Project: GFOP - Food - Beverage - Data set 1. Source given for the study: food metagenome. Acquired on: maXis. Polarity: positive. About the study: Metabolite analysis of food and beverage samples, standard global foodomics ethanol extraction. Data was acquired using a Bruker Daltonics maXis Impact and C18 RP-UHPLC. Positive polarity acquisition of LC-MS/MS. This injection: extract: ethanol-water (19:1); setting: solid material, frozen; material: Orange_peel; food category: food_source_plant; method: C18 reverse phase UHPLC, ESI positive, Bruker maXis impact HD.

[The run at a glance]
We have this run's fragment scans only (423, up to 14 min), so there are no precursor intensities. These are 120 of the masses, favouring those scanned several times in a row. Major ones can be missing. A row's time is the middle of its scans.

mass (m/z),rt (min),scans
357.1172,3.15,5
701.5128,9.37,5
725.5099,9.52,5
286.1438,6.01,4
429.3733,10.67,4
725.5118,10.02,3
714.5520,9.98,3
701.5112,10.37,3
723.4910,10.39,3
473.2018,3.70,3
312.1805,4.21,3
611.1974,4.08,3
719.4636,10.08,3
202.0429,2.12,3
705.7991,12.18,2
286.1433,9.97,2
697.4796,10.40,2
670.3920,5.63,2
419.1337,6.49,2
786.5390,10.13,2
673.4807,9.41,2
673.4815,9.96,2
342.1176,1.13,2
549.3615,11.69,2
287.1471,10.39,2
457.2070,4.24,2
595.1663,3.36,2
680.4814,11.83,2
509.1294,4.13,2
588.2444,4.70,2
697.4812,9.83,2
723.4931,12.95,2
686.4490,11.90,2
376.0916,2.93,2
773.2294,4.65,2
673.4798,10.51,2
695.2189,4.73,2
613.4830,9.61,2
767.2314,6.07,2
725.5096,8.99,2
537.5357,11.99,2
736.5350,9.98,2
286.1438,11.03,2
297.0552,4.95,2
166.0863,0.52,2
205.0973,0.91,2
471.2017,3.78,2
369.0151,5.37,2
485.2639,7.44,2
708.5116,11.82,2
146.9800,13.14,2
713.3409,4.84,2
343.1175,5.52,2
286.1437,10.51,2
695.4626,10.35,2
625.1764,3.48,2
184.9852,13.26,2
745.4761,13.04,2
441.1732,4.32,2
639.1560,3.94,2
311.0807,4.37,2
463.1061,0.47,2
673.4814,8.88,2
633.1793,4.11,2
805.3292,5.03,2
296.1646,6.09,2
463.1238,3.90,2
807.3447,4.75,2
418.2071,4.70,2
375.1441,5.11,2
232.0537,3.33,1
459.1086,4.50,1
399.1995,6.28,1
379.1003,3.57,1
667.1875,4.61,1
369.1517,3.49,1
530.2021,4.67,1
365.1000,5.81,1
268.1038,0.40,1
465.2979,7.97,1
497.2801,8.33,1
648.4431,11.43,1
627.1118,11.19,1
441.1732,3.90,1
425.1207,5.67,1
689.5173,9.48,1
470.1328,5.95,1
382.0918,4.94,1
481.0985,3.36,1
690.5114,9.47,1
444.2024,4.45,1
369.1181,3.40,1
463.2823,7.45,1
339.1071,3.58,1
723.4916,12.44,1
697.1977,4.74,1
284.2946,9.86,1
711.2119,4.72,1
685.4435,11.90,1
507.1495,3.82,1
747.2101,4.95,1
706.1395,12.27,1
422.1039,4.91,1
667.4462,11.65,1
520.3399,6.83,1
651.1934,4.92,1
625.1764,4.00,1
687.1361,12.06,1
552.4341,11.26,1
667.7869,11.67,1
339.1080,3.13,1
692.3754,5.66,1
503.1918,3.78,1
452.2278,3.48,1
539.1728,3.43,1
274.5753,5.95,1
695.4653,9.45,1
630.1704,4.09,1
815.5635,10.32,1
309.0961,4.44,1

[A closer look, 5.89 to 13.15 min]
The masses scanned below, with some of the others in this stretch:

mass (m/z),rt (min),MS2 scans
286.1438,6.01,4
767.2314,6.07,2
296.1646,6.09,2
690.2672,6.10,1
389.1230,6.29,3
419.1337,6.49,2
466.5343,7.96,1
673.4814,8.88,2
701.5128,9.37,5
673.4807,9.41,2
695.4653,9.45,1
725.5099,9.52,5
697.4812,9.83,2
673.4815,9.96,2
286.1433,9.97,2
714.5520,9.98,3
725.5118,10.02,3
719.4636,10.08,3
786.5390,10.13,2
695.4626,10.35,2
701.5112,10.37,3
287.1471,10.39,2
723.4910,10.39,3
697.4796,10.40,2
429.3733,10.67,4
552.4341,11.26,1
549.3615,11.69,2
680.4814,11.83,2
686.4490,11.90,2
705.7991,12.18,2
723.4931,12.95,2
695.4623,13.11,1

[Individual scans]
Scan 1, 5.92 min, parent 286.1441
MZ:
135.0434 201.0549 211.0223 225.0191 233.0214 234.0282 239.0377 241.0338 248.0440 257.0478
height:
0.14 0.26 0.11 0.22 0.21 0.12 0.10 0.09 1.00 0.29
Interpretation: Ion formula probably C17H20NO3+. Some main peaks are unassigned, so the spectrum may be mixed.

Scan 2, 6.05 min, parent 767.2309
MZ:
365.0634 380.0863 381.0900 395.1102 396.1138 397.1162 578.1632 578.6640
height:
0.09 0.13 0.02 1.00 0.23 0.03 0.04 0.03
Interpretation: Composition C40H40NaO14+; not identified further. Likely class: Flavonoids.
Assigned peaks:
395.1102 = C20H20NaO7+
380.0863 = C19H17NaO7+•
365.0634 = C18H14NaO7+

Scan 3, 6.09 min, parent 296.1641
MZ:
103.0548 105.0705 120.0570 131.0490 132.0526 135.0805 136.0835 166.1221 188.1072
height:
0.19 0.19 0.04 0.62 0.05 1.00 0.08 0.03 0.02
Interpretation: Composition C19H22NO2+; not identified further. Likely class: Cinnamic acids and derivatives.
Assigned peaks:
135.0805 = C9H11O+
131.0490 = C9H7O+
105.0705 = C8H9+
103.0548 = C8H7+

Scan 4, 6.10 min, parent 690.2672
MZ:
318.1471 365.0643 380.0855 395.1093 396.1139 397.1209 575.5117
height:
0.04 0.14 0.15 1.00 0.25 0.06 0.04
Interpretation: Formula candidates: C39H41NNaO9+, score 0.28.

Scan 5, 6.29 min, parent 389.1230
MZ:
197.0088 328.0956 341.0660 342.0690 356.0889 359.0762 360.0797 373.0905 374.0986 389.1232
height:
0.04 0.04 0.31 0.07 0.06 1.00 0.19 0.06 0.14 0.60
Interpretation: 5-Demethylnobiletin, C20H20O8, [M+H]+, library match (level 2). SMILES COc1ccc(-c2cc(=O)c3c(O)c(OC)c(OC)c(OC)c3o2)cc1OC. Class: Phenylpropanoids and polyketides > Flavonoids.
Assigned peaks:
389.1232 = precursor
374.0986 = C19H18O8+•
373.0905 = C19H17O8+ loss of CH4
359.0762 = C18H15O8+ loss of C2H6
341.0660 = C18H13O7+
197.0088 = C8H5O6+

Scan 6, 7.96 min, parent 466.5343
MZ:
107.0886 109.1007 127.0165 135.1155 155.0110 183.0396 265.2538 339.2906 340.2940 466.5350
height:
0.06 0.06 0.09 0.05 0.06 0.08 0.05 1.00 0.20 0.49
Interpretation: Ion formula probably C32H68N+. This scan alone may not settle the call. Some main peaks are unassigned, so the spectrum may be mixed.

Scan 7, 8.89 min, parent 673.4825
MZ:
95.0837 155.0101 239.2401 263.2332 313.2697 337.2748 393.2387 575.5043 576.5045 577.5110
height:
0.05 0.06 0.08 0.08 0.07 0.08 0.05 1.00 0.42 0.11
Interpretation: Ion C37H70O8P+, likely [M+H]+ of C37H69O8P; structure open. This scan alone may not settle the call.
Assigned peaks:
575.5043 = C37H67O4+ loss of H3PO4
393.2387 = C19H38O6P+
337.2748 = C21H37O3+
155.0101 = C3H8O5P+

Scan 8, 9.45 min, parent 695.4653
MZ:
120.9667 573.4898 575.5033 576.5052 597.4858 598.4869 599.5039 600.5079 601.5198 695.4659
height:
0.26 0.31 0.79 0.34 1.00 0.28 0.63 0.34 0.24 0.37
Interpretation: Ion C37H69NaO8P+, likely [M+Na]+ of C37H69O8P; structure open.

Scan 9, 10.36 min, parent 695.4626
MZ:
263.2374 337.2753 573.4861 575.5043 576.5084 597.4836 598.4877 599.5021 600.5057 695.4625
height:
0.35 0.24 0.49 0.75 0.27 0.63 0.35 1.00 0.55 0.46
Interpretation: Ion C37H69NaO8P+, likely [M+Na]+ of C37H69O8P; structure open. Likely class: Glycerophospholipids.
Assigned peaks:
695.4625 = precursor
599.5021 = C37H68NaO4+ loss of HO4P
597.4836 = C37H66NaO4+ loss of H3PO4
573.4861 = C35H66NaO4+
337.2753 = C21H37O3+
263.2374 = C18H31O+

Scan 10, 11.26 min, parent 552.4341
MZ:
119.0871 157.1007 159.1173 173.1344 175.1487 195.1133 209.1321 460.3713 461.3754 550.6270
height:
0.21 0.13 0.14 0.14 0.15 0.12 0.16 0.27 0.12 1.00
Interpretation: Small ions: 159.1173 C12H15+, 157.1007 C12H13+.

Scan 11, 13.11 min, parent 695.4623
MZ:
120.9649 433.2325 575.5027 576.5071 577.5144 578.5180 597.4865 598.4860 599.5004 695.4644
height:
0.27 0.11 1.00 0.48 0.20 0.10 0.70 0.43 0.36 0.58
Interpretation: Ion C37H69NaO8P+, likely [M+Na]+ of C37H69O8P; structure open. Likely class: Glycerophospholipids.
Assigned peaks:
695.4644 = precursor
599.5004 = C37H68NaO4+ loss of HO4P
597.4865 = C37H66NaO4+ loss of H3PO4
575.5027 = C35H68NaO4+
433.2325 = C19H39NaO7P+

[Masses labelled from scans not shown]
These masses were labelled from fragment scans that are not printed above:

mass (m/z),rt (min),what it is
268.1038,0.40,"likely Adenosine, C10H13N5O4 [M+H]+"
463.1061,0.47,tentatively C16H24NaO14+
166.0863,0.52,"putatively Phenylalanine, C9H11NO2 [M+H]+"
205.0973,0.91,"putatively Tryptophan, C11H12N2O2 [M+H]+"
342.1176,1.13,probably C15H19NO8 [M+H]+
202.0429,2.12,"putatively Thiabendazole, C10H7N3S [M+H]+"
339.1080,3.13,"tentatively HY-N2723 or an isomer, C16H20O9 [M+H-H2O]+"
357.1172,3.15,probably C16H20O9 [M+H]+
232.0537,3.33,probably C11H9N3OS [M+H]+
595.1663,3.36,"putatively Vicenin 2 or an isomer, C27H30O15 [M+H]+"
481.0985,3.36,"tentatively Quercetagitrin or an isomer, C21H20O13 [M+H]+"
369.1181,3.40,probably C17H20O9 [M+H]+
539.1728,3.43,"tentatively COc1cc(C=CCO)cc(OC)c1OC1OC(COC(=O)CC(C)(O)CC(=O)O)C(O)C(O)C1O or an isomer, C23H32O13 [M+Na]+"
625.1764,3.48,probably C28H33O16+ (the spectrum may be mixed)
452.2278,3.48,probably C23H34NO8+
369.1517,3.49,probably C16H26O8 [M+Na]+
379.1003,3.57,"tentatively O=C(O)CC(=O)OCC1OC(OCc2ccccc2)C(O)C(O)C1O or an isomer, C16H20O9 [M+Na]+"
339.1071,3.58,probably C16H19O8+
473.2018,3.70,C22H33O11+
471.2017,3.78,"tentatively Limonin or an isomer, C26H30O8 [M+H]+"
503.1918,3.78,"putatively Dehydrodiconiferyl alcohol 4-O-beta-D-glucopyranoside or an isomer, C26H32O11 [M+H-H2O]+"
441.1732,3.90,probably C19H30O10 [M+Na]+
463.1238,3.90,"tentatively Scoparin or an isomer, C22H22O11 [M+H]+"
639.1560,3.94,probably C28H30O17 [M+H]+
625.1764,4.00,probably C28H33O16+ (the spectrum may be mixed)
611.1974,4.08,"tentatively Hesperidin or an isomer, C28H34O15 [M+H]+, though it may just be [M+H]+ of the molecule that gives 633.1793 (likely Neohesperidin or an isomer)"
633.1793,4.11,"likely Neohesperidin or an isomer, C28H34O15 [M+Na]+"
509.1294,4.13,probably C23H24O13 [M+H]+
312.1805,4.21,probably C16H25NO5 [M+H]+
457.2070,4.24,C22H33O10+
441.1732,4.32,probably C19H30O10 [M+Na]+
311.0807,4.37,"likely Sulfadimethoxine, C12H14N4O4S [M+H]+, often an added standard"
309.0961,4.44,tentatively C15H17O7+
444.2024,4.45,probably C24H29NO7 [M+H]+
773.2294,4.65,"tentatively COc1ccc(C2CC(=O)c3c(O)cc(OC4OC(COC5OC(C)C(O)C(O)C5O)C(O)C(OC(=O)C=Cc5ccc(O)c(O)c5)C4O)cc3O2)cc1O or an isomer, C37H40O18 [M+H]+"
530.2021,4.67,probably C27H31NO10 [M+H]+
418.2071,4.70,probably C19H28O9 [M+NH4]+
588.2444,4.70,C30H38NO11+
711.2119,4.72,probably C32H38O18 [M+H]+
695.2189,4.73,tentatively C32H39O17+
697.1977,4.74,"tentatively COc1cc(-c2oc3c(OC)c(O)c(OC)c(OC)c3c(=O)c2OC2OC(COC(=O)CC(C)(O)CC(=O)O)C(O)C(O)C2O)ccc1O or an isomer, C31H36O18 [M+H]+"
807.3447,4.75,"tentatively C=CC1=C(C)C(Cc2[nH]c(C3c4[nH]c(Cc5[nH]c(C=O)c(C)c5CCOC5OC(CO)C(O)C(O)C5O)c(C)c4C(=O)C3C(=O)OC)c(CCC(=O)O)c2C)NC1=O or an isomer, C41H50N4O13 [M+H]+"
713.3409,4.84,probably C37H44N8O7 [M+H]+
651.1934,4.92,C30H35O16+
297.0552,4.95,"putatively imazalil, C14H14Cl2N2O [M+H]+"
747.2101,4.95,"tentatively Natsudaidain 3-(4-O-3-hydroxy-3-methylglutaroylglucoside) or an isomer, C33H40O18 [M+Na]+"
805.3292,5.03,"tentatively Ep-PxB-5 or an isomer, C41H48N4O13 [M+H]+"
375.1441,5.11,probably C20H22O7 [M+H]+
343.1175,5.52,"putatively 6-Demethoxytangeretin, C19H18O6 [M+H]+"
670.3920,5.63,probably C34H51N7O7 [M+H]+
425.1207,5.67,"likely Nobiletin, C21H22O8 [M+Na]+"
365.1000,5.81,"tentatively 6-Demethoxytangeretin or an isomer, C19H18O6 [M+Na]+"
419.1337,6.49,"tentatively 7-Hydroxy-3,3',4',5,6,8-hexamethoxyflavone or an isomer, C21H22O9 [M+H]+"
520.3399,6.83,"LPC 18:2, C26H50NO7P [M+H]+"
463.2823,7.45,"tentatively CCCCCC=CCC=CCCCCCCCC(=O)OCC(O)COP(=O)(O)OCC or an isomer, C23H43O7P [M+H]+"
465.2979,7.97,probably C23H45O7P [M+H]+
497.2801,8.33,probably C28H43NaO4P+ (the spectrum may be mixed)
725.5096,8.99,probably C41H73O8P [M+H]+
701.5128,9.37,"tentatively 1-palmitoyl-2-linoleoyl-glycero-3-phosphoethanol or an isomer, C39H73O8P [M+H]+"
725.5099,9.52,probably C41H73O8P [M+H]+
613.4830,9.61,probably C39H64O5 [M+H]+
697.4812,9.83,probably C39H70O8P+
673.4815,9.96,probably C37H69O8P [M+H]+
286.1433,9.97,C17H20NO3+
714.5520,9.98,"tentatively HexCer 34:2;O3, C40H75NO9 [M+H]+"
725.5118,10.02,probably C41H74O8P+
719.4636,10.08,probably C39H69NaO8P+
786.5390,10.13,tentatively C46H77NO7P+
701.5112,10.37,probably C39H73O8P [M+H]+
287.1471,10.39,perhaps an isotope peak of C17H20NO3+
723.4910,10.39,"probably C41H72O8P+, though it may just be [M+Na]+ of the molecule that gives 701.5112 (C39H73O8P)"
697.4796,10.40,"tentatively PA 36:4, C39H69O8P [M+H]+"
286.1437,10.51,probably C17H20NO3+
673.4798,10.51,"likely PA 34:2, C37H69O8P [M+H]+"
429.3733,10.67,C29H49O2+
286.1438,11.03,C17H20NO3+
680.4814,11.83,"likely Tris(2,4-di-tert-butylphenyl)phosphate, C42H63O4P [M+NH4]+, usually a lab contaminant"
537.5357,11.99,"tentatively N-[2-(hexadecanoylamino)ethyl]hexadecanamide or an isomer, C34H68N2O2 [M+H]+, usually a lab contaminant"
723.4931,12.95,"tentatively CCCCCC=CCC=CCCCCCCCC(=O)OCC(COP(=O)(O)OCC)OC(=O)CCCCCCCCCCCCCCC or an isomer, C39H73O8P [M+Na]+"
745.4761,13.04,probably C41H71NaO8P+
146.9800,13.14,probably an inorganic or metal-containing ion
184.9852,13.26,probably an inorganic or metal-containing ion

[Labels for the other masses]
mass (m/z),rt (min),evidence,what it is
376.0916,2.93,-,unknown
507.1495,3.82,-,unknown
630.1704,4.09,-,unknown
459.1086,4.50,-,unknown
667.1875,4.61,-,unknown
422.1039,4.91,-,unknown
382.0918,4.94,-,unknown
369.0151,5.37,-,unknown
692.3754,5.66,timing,probably [M+Na]+ of the molecule that gives 670.3920 (C34H51N7O7)
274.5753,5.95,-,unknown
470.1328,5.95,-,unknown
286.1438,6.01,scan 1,tentatively C17H20NO3+ (the spectrum may be mixed)
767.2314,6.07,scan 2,C40H40NaO14+
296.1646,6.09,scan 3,C19H22NO2+
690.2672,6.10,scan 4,unknown
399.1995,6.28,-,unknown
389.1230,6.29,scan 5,"putatively 5-Demethylnobiletin, C20H20O8 [M+H]+"
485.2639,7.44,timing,probably [M+Na]+ of the molecule that gives 463.2823 (tentatively CCCCCC=CCC=CCCCCCCCC(=O)OCC(O)COP(=O)(O)OCC or an isomer)
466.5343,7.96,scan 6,tentatively C32H68N+ (the spectrum may be mixed)
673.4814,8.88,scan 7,probably C37H69O8P [M+H]+
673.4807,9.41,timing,probably [M+H]+ of the molecule that gives 695.4653 (C37H69O8P)
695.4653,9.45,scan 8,probably C37H69O8P [M+Na]+
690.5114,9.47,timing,probably [M+NH4]+ of the molecule that gives 695.4653 (C37H69O8P)
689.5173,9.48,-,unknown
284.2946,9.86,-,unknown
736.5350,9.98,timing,probably [M+Na]+ of the molecule that gives 714.5520 (tentatively HexCer 34:2;O3)
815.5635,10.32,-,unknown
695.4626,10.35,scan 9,probably C37H69O8P [M+Na]+
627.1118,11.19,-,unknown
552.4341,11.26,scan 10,unknown
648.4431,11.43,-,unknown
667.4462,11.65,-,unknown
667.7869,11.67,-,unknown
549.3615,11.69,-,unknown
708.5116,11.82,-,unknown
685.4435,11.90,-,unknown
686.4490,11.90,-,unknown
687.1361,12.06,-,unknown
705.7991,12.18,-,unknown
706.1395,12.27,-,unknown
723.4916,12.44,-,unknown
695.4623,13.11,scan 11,probably C37H69O8P [M+Na]+

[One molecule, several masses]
- At 5.63 min, 2 masses probably come from one molecule, C34H51N7O7: 670.3920 [M+H]+ and 692.3754 [M+Na]+.
- At 7.45 min, 2 masses probably come from one molecule, tentatively CCCCCC=CCC=CCCCCCCCC(=O)OCC(O)COP(=O)(O)OCC or an isomer (C23H43O7P): 463.2823 [M+H]+ and 485.2639 [M+Na]+.
- At 9.45 min, 3 masses probably come from one molecule, C37H69O8P: 695.4653 [M+Na]+, 673.4807 [M+H]+ and 690.5114 [M+NH4]+.
- At 9.98 min, 2 masses probably come from one molecule, tentatively HexCer 34:2;O3 (C40H75NO9): 714.5520 [M+H]+ and 736.5350 [M+Na]+.